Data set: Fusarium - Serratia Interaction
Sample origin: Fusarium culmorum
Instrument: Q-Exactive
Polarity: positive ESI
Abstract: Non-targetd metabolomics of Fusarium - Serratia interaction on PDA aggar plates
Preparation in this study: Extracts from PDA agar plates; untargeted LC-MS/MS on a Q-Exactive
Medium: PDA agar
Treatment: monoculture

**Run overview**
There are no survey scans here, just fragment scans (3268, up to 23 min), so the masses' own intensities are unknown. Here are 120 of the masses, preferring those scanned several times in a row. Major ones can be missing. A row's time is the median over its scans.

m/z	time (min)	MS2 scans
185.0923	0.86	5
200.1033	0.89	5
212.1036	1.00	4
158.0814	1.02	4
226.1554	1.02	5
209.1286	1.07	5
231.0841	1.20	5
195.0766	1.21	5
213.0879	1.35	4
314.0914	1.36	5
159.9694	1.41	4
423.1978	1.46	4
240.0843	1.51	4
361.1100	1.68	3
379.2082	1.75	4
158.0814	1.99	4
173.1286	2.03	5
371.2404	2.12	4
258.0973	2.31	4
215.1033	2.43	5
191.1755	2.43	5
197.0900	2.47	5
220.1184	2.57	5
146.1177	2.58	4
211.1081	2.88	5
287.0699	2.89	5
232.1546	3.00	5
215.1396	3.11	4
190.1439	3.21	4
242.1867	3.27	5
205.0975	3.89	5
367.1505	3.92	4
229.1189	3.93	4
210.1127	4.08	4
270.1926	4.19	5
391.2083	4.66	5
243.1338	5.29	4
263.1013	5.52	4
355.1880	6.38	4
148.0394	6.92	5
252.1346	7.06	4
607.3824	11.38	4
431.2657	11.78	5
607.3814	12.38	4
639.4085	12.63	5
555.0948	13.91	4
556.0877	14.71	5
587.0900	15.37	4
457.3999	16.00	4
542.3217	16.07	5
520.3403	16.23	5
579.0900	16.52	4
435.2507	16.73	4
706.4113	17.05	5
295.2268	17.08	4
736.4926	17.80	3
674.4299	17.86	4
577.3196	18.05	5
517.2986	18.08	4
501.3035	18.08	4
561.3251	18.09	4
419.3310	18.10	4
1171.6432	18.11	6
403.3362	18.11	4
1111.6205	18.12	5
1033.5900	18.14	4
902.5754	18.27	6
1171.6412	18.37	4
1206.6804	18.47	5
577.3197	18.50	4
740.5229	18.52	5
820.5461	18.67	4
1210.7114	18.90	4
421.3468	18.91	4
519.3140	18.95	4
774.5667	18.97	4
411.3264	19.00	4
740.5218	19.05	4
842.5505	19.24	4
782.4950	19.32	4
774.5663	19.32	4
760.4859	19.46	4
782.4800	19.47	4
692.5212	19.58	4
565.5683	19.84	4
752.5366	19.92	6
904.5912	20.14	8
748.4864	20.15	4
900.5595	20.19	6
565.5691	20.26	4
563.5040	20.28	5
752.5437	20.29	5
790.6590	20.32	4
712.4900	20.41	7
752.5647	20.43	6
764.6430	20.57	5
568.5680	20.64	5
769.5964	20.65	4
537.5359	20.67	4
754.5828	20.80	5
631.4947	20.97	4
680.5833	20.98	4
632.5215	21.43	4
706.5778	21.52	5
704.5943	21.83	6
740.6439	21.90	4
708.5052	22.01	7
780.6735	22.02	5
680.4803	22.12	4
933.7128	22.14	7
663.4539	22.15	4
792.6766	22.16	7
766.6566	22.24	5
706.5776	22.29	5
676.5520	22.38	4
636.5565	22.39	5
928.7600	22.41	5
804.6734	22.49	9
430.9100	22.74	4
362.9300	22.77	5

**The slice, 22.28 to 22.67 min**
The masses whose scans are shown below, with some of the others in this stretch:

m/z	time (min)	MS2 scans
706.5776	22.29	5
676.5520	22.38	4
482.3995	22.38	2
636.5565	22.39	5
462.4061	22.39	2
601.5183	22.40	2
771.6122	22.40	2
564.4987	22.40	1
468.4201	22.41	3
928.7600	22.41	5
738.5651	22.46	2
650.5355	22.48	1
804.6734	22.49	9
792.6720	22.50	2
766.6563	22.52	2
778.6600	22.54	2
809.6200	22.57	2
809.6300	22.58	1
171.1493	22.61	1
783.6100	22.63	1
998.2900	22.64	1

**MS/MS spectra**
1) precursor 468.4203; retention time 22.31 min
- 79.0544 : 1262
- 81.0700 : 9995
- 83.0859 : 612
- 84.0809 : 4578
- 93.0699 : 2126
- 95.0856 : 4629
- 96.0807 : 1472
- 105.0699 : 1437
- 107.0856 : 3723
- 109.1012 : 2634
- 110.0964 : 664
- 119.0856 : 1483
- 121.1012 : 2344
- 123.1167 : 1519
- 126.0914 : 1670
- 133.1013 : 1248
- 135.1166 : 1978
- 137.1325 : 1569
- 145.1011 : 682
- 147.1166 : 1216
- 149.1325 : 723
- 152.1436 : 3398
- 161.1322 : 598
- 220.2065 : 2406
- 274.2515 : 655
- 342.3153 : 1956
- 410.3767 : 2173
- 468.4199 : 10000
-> Likely formula C32H53NO ([M+H]+, ion C32H54NO+). Class: Prenol lipids.
Assigned peaks:
79.0544: C6H7+
81.0700: C6H9+
83.0859: C6H11+
84.0809: C5H10N+
93.0699: C7H9+
95.0856: C7H11+
96.0807: C6H10N+
105.0699: C8H9+
107.0856: C8H11+
109.1012: C8H13+
110.0964: C7H12N+
119.0856: C9H11+
121.1012: C9H13+
123.1167: C9H15+
126.0914: C7H12NO+
133.1013: C10H13+
135.1166: C10H15+
137.1325: C10H17+
145.1011: C11H13+
147.1166: C11H15+
149.1325: C11H17+
152.1436: C10H18N+
161.1322: C12H17+
220.2065: C15H26N+
342.3153: C24H40N+ (C8H14O lost)
410.3767: C29H48N+ (C3H6O lost)
468.4199: C32H54NO+ precursor

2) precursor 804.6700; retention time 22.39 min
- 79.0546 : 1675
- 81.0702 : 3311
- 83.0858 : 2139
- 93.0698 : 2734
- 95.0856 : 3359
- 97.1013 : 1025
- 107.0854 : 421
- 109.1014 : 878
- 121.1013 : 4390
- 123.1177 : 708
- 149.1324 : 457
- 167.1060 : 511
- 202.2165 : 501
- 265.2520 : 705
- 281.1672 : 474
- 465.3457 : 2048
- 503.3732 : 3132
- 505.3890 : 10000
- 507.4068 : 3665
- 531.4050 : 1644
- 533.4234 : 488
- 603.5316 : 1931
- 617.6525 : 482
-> Composition C49H90NO7+; not identified further. Class: Glycerolipids.
Assigned peaks:
79.0546: C6H7+
81.0702: C6H9+
83.0858: C6H11+
93.0698: C7H9+
95.0856: C7H11+
97.1013: C7H13+
107.0854: C8H11+
109.1014: C8H13+
121.1013: C9H13+
123.1177: C9H15+
149.1324: C11H17+
167.1060: C10H15O2+
202.2165: C12H28NO+
265.2520: C18H33O+
465.3457: C27H47NO5+•
503.3732: C31H51O5+
505.3890: C31H53O5+
507.4068: C31H55O5+
531.4050: C33H55O5+

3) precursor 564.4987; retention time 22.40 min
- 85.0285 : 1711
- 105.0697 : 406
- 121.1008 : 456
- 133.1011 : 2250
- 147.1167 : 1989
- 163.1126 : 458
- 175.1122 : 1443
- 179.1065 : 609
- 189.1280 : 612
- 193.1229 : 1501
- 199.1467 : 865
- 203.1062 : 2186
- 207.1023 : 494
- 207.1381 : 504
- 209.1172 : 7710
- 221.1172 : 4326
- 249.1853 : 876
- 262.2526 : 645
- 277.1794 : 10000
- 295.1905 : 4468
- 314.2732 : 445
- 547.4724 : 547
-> Likely formula C35H62O4 ([M+NH4]+, ion C35H66NO4+).
Assigned peaks:
85.0285: C4H5O2+
105.0697: C8H9+
121.1008: C9H13+
133.1011: C10H13+
147.1167: C11H15+
163.1126: C11H15O+
175.1122: C12H15O+
179.1065: C11H15O2+
189.1280: C13H17O+
193.1229: C12H17O2+
203.1062: C13H15O2+
207.1023: C12H15O3+
207.1381: C13H19O2+
209.1172: C12H17O3+
221.1172: C13H17O3+
249.1853: C16H25O2+
262.2526: C18H32N+
277.1794: C17H25O3+
295.1905: C17H27O4+
547.4724: C35H63O4+ (NH3 lost)

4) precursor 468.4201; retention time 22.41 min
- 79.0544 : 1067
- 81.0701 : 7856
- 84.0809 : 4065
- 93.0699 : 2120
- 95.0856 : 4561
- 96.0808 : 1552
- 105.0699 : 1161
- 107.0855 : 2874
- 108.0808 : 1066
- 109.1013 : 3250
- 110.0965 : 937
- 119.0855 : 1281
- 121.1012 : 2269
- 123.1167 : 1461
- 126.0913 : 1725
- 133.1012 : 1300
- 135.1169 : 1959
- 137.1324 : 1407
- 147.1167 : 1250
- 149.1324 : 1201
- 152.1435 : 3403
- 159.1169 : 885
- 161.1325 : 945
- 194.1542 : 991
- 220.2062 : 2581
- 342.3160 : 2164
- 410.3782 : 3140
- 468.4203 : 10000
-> Likely formula C32H53NO ([M+H]+, ion C32H54NO+). Class: Prenol lipids.
Assigned peaks:
79.0544: C6H7+
81.0701: C6H9+
84.0809: C5H10N+
93.0699: C7H9+
95.0856: C7H11+
96.0808: C6H10N+
105.0699: C8H9+
107.0855: C8H11+
108.0808: C7H10N+
109.1013: C8H13+
110.0965: C7H12N+
119.0855: C9H11+
121.1012: C9H13+
123.1167: C9H15+
126.0913: C7H12NO+
133.1012: C10H13+
135.1169: C10H15+
137.1324: C10H17+
147.1167: C11H15+
149.1324: C11H17+
152.1435: C10H18N+
159.1169: C12H15+
161.1325: C12H17+
194.1542: C12H20NO+
220.2062: C15H26N+
342.3160: C24H40N+ (C8H14O lost)
410.3782: C29H48N+ (C3H6O lost)
468.4203: C32H54NO+ precursor

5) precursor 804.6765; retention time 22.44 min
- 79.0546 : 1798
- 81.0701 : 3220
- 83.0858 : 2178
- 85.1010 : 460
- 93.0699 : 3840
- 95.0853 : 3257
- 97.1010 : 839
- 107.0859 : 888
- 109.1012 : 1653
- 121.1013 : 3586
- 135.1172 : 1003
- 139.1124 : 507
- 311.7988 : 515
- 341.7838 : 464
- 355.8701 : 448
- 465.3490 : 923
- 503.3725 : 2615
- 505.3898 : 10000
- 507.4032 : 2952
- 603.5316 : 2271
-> Likely formula C49H86O7 ([M+NH4]+, ion C49H90NO7+). Class: Glycerolipids.
Assigned peaks:
79.0546: C6H7+
81.0701: C6H9+
83.0858: C6H11+
85.1010: C6H13+
93.0699: C7H9+
95.0853: C7H11+
97.1010: C7H13+
107.0859: C8H11+
109.1012: C8H13+
121.1013: C9H13+
135.1172: C10H15+
139.1124: C9H15O+
503.3725: C31H51O5+
505.3898: C31H53O5+
507.4032: C31H55O5+

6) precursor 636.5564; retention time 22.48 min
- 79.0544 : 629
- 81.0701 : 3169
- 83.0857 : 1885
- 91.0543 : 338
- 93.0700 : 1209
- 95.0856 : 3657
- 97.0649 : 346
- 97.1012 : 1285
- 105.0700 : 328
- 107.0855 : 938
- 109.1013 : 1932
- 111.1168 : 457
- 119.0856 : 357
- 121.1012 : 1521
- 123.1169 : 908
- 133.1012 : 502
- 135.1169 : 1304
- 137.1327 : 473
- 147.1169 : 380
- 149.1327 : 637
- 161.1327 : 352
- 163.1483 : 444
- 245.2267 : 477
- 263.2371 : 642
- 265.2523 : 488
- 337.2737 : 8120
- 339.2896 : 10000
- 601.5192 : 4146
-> diacylglycerol; DG 18:1_18:2; C39H70O5; [M+NH4]+. Chain lengths come from the fragments; sn-positions and double-bond positions are open.
Assigned peaks:
79.0544: C6H7+
81.0701: C6H9+
83.0857: C6H11+
93.0700: C7H9+
95.0856: C7H11+
97.1012: C7H13+
107.0855: C8H11+
109.1013: C8H13+
111.1168: C8H15+
121.1012: C9H13+
123.1169: C9H15+
133.1012: C10H13+
135.1169: C10H15+
137.1327: C10H17+
149.1327: C11H17+
163.1483: C12H19+
245.2267: C18H29+
263.2371: C18H31O+
265.2523: C18H33O+
337.2737: C21H37O3+
339.2896: C21H39O3+
601.5192: C39H69O4+ (H2O + NH3 lost)

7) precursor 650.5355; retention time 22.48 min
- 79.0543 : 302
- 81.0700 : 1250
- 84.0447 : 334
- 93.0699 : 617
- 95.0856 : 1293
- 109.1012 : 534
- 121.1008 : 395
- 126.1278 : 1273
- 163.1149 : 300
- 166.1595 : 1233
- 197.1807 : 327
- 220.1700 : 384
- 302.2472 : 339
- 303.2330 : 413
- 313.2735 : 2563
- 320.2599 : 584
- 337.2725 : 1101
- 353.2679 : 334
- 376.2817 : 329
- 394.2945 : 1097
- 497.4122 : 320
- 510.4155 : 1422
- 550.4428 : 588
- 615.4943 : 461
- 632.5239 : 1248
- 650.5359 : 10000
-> Tentative composition C39H72NO6+.
Assigned peaks:
79.0543: C6H7+
81.0700: C6H9+
84.0447: C4H6NO+
93.0699: C7H9+
95.0856: C7H11+
109.1012: C8H13+
121.1008: C9H13+
126.1278: C8H16N+
166.1595: C11H20N+
220.1700: C14H22NO+
302.2472: C20H32NO+
303.2330: C20H31O2+
313.2735: C19H37O3+
320.2599: C20H34NO2+
337.2725: C21H37O3+
353.2679: C21H37O4+
394.2945: C23H40NO4+
510.4155: C30H56NO5+ (C9H16O lost)
632.5239: C39H70NO5+ (H2O lost)
650.5359: C39H72NO6+ precursor

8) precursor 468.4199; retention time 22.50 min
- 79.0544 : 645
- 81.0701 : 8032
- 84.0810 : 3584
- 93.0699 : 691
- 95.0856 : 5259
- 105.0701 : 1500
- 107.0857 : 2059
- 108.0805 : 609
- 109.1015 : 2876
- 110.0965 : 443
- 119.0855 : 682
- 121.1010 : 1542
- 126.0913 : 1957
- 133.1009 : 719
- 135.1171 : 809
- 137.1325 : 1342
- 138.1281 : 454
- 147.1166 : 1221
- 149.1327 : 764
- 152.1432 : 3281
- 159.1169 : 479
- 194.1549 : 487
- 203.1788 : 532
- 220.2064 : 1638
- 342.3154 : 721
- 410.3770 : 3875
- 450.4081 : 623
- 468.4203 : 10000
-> Likely formula C32H53NO ([M+H]+, ion C32H54NO+). Class: Prenol lipids.
Assigned peaks:
79.0544: C6H7+
81.0701: C6H9+
84.0810: C5H10N+
93.0699: C7H9+
95.0856: C7H11+
105.0701: C8H9+
107.0857: C8H11+
108.0805: C7H10N+
109.1015: C8H13+
110.0965: C7H12N+
119.0855: C9H11+
121.1010: C9H13+
126.0913: C7H12NO+
133.1009: C10H13+
135.1171: C10H15+
137.1325: C10H17+
138.1281: C9H16N+
147.1166: C11H15+
149.1327: C11H17+
152.1432: C10H18N+
159.1169: C12H15+
194.1549: C12H20NO+
203.1788: C15H23+
220.2064: C15H26N+
342.3154: C24H40N+ (C8H14O lost)
410.3770: C29H48N+ (C3H6O lost)
450.4081: C32H52N+ (H2O lost)
468.4203: C32H54NO+ precursor

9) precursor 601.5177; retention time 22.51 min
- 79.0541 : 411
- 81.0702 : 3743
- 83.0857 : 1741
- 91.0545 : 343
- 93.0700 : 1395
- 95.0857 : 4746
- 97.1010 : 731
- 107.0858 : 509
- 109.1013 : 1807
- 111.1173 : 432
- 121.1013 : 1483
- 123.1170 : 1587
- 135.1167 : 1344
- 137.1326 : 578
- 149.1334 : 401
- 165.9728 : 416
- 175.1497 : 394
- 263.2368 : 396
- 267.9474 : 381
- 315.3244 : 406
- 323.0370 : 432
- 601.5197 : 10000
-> Comes out with scan 6, and together they fit one molecule, C39H70O5, as [M+NH4]+ there and [M+H-H2O]+ here. The ion is then C39H69O4+.
Assigned peaks:
79.0541: C6H7+
81.0702: C6H9+
83.0857: C6H11+
91.0545: C7H7+
93.0700: C7H9+
95.0857: C7H11+
97.1010: C7H13+
107.0858: C8H11+
109.1013: C8H13+
111.1173: C8H15+
121.1013: C9H13+
123.1170: C9H15+
135.1167: C10H15+
137.1326: C10H17+
149.1334: C11H17+
263.2368: C18H31O+
315.3244: C20H43O2+
601.5197: C39H69O4+ precursor

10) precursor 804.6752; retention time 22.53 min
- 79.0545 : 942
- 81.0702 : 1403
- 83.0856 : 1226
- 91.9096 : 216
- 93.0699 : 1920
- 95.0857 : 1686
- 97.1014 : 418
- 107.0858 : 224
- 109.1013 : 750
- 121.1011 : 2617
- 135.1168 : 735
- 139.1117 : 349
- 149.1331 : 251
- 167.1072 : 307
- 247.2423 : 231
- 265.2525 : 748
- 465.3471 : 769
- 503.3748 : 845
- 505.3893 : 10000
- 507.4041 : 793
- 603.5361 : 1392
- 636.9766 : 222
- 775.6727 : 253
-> Likely formula C49H86O7 ([M+NH4]+, ion C49H90NO7+). Class: Glycerolipids.
Assigned peaks:
79.0545: C6H7+
81.0702: C6H9+
83.0856: C6H11+
93.0699: C7H9+
95.0857: C7H11+
97.1014: C7H13+
109.1013: C8H13+
121.1011: C9H13+
135.1168: C10H15+
265.2525: C18H33O+
503.3748: C31H51O5+
505.3893: C31H53O5+
507.4041: C31H55O5+
603.5361: C39H71O4+

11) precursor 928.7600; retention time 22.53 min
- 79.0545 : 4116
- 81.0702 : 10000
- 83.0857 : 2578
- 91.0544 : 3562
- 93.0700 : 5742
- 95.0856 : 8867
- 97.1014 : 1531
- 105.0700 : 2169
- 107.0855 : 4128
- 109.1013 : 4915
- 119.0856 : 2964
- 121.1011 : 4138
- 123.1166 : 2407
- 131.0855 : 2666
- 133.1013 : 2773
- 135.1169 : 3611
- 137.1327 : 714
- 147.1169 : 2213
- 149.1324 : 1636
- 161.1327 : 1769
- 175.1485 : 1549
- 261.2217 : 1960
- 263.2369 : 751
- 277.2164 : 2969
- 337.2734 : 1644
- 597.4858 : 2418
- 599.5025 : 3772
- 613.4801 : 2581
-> Tentative composition C57H102NO8+.
Assigned peaks:
79.0545: C6H7+
81.0702: C6H9+
83.0857: C6H11+
91.0544: C7H7+
93.0700: C7H9+
95.0856: C7H11+
97.1014: C7H13+
105.0700: C8H9+
107.0855: C8H11+
109.1013: C8H13+
119.0856: C9H11+
121.1011: C9H13+
123.1166: C9H15+
131.0855: C10H11+
133.1013: C10H13+
135.1169: C10H15+
137.1327: C10H17+
147.1169: C11H15+
149.1324: C11H17+
161.1327: C12H17+
175.1485: C13H19+
261.2217: C18H29O+
263.2369: C18H31O+
277.2164: C18H29O2+
337.2734: C21H37O3+
597.4858: C39H65O4+
599.5025: C39H67O4+
613.4801: C39H65O5+

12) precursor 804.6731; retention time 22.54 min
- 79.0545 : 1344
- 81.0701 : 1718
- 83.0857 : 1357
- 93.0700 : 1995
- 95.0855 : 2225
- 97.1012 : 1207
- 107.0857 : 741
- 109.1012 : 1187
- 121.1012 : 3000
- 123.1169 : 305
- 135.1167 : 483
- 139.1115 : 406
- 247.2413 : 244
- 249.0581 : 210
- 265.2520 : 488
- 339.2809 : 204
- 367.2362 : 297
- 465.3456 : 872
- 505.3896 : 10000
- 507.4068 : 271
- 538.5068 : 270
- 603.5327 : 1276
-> Likely formula C49H86O7 ([M+NH4]+, ion C49H90NO7+). Class: Glycerolipids.
Assigned peaks:
79.0545: C6H7+
81.0701: C6H9+
83.0857: C6H11+
93.0700: C7H9+
95.0855: C7H11+
97.1012: C7H13+
107.0857: C8H11+
109.1012: C8H13+
121.1012: C9H13+
135.1167: C10H15+
139.1115: C9H15O+
265.2520: C18H33O+
505.3896: C31H53O5+
603.5327: C39H71O4+

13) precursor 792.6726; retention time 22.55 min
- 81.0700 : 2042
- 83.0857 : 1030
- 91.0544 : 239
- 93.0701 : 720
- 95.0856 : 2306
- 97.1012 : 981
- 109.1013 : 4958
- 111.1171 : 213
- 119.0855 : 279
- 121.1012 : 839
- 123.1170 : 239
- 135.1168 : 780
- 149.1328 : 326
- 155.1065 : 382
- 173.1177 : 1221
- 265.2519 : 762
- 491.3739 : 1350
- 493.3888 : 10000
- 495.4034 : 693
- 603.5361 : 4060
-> Tentative composition C48H90NO7+.
Assigned peaks:
81.0700: C6H9+
83.0857: C6H11+
93.0701: C7H9+
95.0856: C7H11+
97.1012: C7H13+
109.1013: C8H13+
121.1012: C9H13+
135.1168: C10H15+
173.1177: C9H17O3+
265.2519: C18H33O+
491.3739: C30H51O5+
493.3888: C30H53O5+
495.4034: C30H55O5+
603.5361: C39H71O4+ (C9H19NO3 lost)

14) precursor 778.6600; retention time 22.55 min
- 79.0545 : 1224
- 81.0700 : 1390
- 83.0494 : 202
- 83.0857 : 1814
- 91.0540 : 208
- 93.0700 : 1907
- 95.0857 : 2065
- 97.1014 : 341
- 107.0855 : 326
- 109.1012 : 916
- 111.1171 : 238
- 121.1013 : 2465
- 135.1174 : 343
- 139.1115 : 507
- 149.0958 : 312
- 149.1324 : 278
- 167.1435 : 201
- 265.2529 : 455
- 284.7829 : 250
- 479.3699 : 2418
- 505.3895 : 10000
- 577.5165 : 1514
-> Tentative composition C47H88NO7+.
Assigned peaks:
79.0545: C6H7+
81.0700: C6H9+
83.0857: C6H11+
93.0700: C7H9+
95.0857: C7H11+
109.1012: C8H13+
121.1013: C9H13+
139.1115: C9H15O+
265.2529: C18H33O+
505.3895: C31H53O5+
577.5165: C37H69O4+

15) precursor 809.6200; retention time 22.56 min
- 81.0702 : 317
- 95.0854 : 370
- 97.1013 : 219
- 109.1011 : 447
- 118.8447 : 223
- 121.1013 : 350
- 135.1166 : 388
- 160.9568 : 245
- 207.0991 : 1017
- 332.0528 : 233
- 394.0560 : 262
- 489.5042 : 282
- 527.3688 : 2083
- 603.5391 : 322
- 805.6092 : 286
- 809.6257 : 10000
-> Small ions: 135.1166 C10H15+, 121.1013 C9H13+, 109.1011 C8H13+, 97.1013 C7H13+, 95.0854 C7H11+, 81.0702 C6H9+.

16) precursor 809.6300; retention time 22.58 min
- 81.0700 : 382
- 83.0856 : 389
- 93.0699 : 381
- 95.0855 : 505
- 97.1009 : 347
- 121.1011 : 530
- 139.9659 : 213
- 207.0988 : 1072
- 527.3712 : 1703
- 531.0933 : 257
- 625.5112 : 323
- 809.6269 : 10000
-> Likely formula C49H86O7 ([M+Na]+, ion C49H86NaO7+). Another ion of the same compound would help confirm this.
Assigned peaks:
81.0700: C6H9+
83.0856: C6H11+
93.0699: C7H9+
95.0855: C7H11+
97.1009: C7H13+
121.1011: C9H13+
207.0988: C10H16NaO3+
809.6269: C49H86NaO7+ precursor

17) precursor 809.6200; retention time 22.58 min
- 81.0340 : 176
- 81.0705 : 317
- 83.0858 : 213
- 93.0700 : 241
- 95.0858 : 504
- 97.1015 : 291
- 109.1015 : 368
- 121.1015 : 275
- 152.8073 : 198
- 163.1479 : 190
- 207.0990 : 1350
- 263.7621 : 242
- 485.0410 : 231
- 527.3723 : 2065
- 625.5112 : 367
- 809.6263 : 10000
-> Small ions: 163.1479 C12H19+, 121.1015 C9H13+, 109.1015 C8H13+, 97.1015 C7H13+, 95.0858 C7H11+, 93.0700 C7H9+, 83.0858 C6H11+, 81.0705 C6H9+, 81.0340 C5H5O+.

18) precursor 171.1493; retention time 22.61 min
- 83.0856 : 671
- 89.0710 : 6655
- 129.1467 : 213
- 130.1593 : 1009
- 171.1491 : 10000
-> Likely formula C9H18N2O ([M+H]+, ion C9H19N2O+).
Assigned peaks:
83.0856: C6H11+ (C3H8N2O lost)
89.0710: C3H9N2O+ (C6H10 lost)
171.1491: C9H19N2O+ precursor

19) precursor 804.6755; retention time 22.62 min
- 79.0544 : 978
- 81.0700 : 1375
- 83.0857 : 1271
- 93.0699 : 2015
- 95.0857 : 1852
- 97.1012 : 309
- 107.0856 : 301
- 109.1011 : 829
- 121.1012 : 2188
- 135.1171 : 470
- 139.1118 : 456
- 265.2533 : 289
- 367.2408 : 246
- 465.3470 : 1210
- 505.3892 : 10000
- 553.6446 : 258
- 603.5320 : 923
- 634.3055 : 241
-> Likely formula C49H86O7 ([M+NH4]+, ion C49H90NO7+). Class: Glycerolipids.
Assigned peaks:
79.0544: C6H7+
81.0700: C6H9+
83.0857: C6H11+
93.0699: C7H9+
95.0857: C7H11+
109.1011: C8H13+
121.1012: C9H13+
135.1171: C10H15+
139.1118: C9H15O+
465.3470: C27H47NO5+•
505.3892: C31H53O5+
603.5320: C39H71O4+

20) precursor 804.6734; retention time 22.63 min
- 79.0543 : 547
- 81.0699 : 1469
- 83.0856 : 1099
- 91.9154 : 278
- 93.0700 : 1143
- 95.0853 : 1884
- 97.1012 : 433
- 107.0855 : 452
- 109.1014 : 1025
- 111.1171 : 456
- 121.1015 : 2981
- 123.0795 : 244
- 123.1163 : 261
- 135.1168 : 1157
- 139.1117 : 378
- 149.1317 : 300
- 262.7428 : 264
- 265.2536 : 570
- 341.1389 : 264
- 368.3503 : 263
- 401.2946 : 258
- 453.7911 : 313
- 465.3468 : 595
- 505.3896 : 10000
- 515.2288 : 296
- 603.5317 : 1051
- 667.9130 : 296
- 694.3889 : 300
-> Likely formula C49H86O7 ([M+NH4]+, ion C49H90NO7+). Class: Glycerolipids.
Assigned peaks:
79.0543: C6H7+
81.0699: C6H9+
83.0856: C6H11+
93.0700: C7H9+
95.0853: C7H11+
97.1012: C7H13+
107.0855: C8H11+
109.1014: C8H13+
111.1171: C8H15+
121.1015: C9H13+
135.1168: C10H15+
265.2536: C18H33O+
505.3896: C31H53O5+

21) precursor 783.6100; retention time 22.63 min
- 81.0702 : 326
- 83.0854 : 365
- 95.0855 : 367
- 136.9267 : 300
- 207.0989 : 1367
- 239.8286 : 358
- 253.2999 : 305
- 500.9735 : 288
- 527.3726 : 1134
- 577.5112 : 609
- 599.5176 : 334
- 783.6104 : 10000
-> Tentative composition C47H84NaO7+.
Assigned peaks:
81.0702: C6H9+
83.0854: C6H11+
95.0855: C7H11+
207.0989: C10H16NaO3+
527.3726: C31H52NaO5+
783.6104: C47H84NaO7+ precursor

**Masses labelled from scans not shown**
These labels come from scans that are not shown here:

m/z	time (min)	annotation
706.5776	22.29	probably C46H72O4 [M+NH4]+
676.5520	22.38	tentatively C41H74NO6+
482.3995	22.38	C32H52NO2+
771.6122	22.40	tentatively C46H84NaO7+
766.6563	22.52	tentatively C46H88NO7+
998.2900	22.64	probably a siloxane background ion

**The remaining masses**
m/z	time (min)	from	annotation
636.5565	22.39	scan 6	DG 18:1_18:2, C39H70O5 [M+NH4]+
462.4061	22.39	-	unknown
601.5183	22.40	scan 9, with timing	probably [M+H-H2O]+ of the molecule that gives 636.5565 (DG 18:1_18:2)
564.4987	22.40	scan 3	probably C35H62O4 [M+NH4]+
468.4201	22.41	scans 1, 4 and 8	probably C32H53NO [M+H]+
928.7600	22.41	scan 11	tentatively C57H102NO8+
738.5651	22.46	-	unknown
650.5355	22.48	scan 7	tentatively C39H72NO6+
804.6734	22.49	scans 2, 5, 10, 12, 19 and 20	probably C49H86O7 [M+NH4]+
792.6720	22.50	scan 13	tentatively C48H90NO7+
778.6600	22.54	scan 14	tentatively C47H88NO7+
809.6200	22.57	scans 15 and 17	unknown
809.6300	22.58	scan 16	probably C49H86O7 [M+Na]+
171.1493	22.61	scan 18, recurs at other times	probably C9H18N2O [M+H]+ (perhaps background, or a peak's tail)
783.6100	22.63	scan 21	tentatively C47H84NaO7+

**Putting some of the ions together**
- At 22.39 min, 2 masses probably come from one molecule, DG 18:1_18:2 (C39H70O5): 636.5565 [M+NH4]+ and 601.5183 [M+H-H2O]+.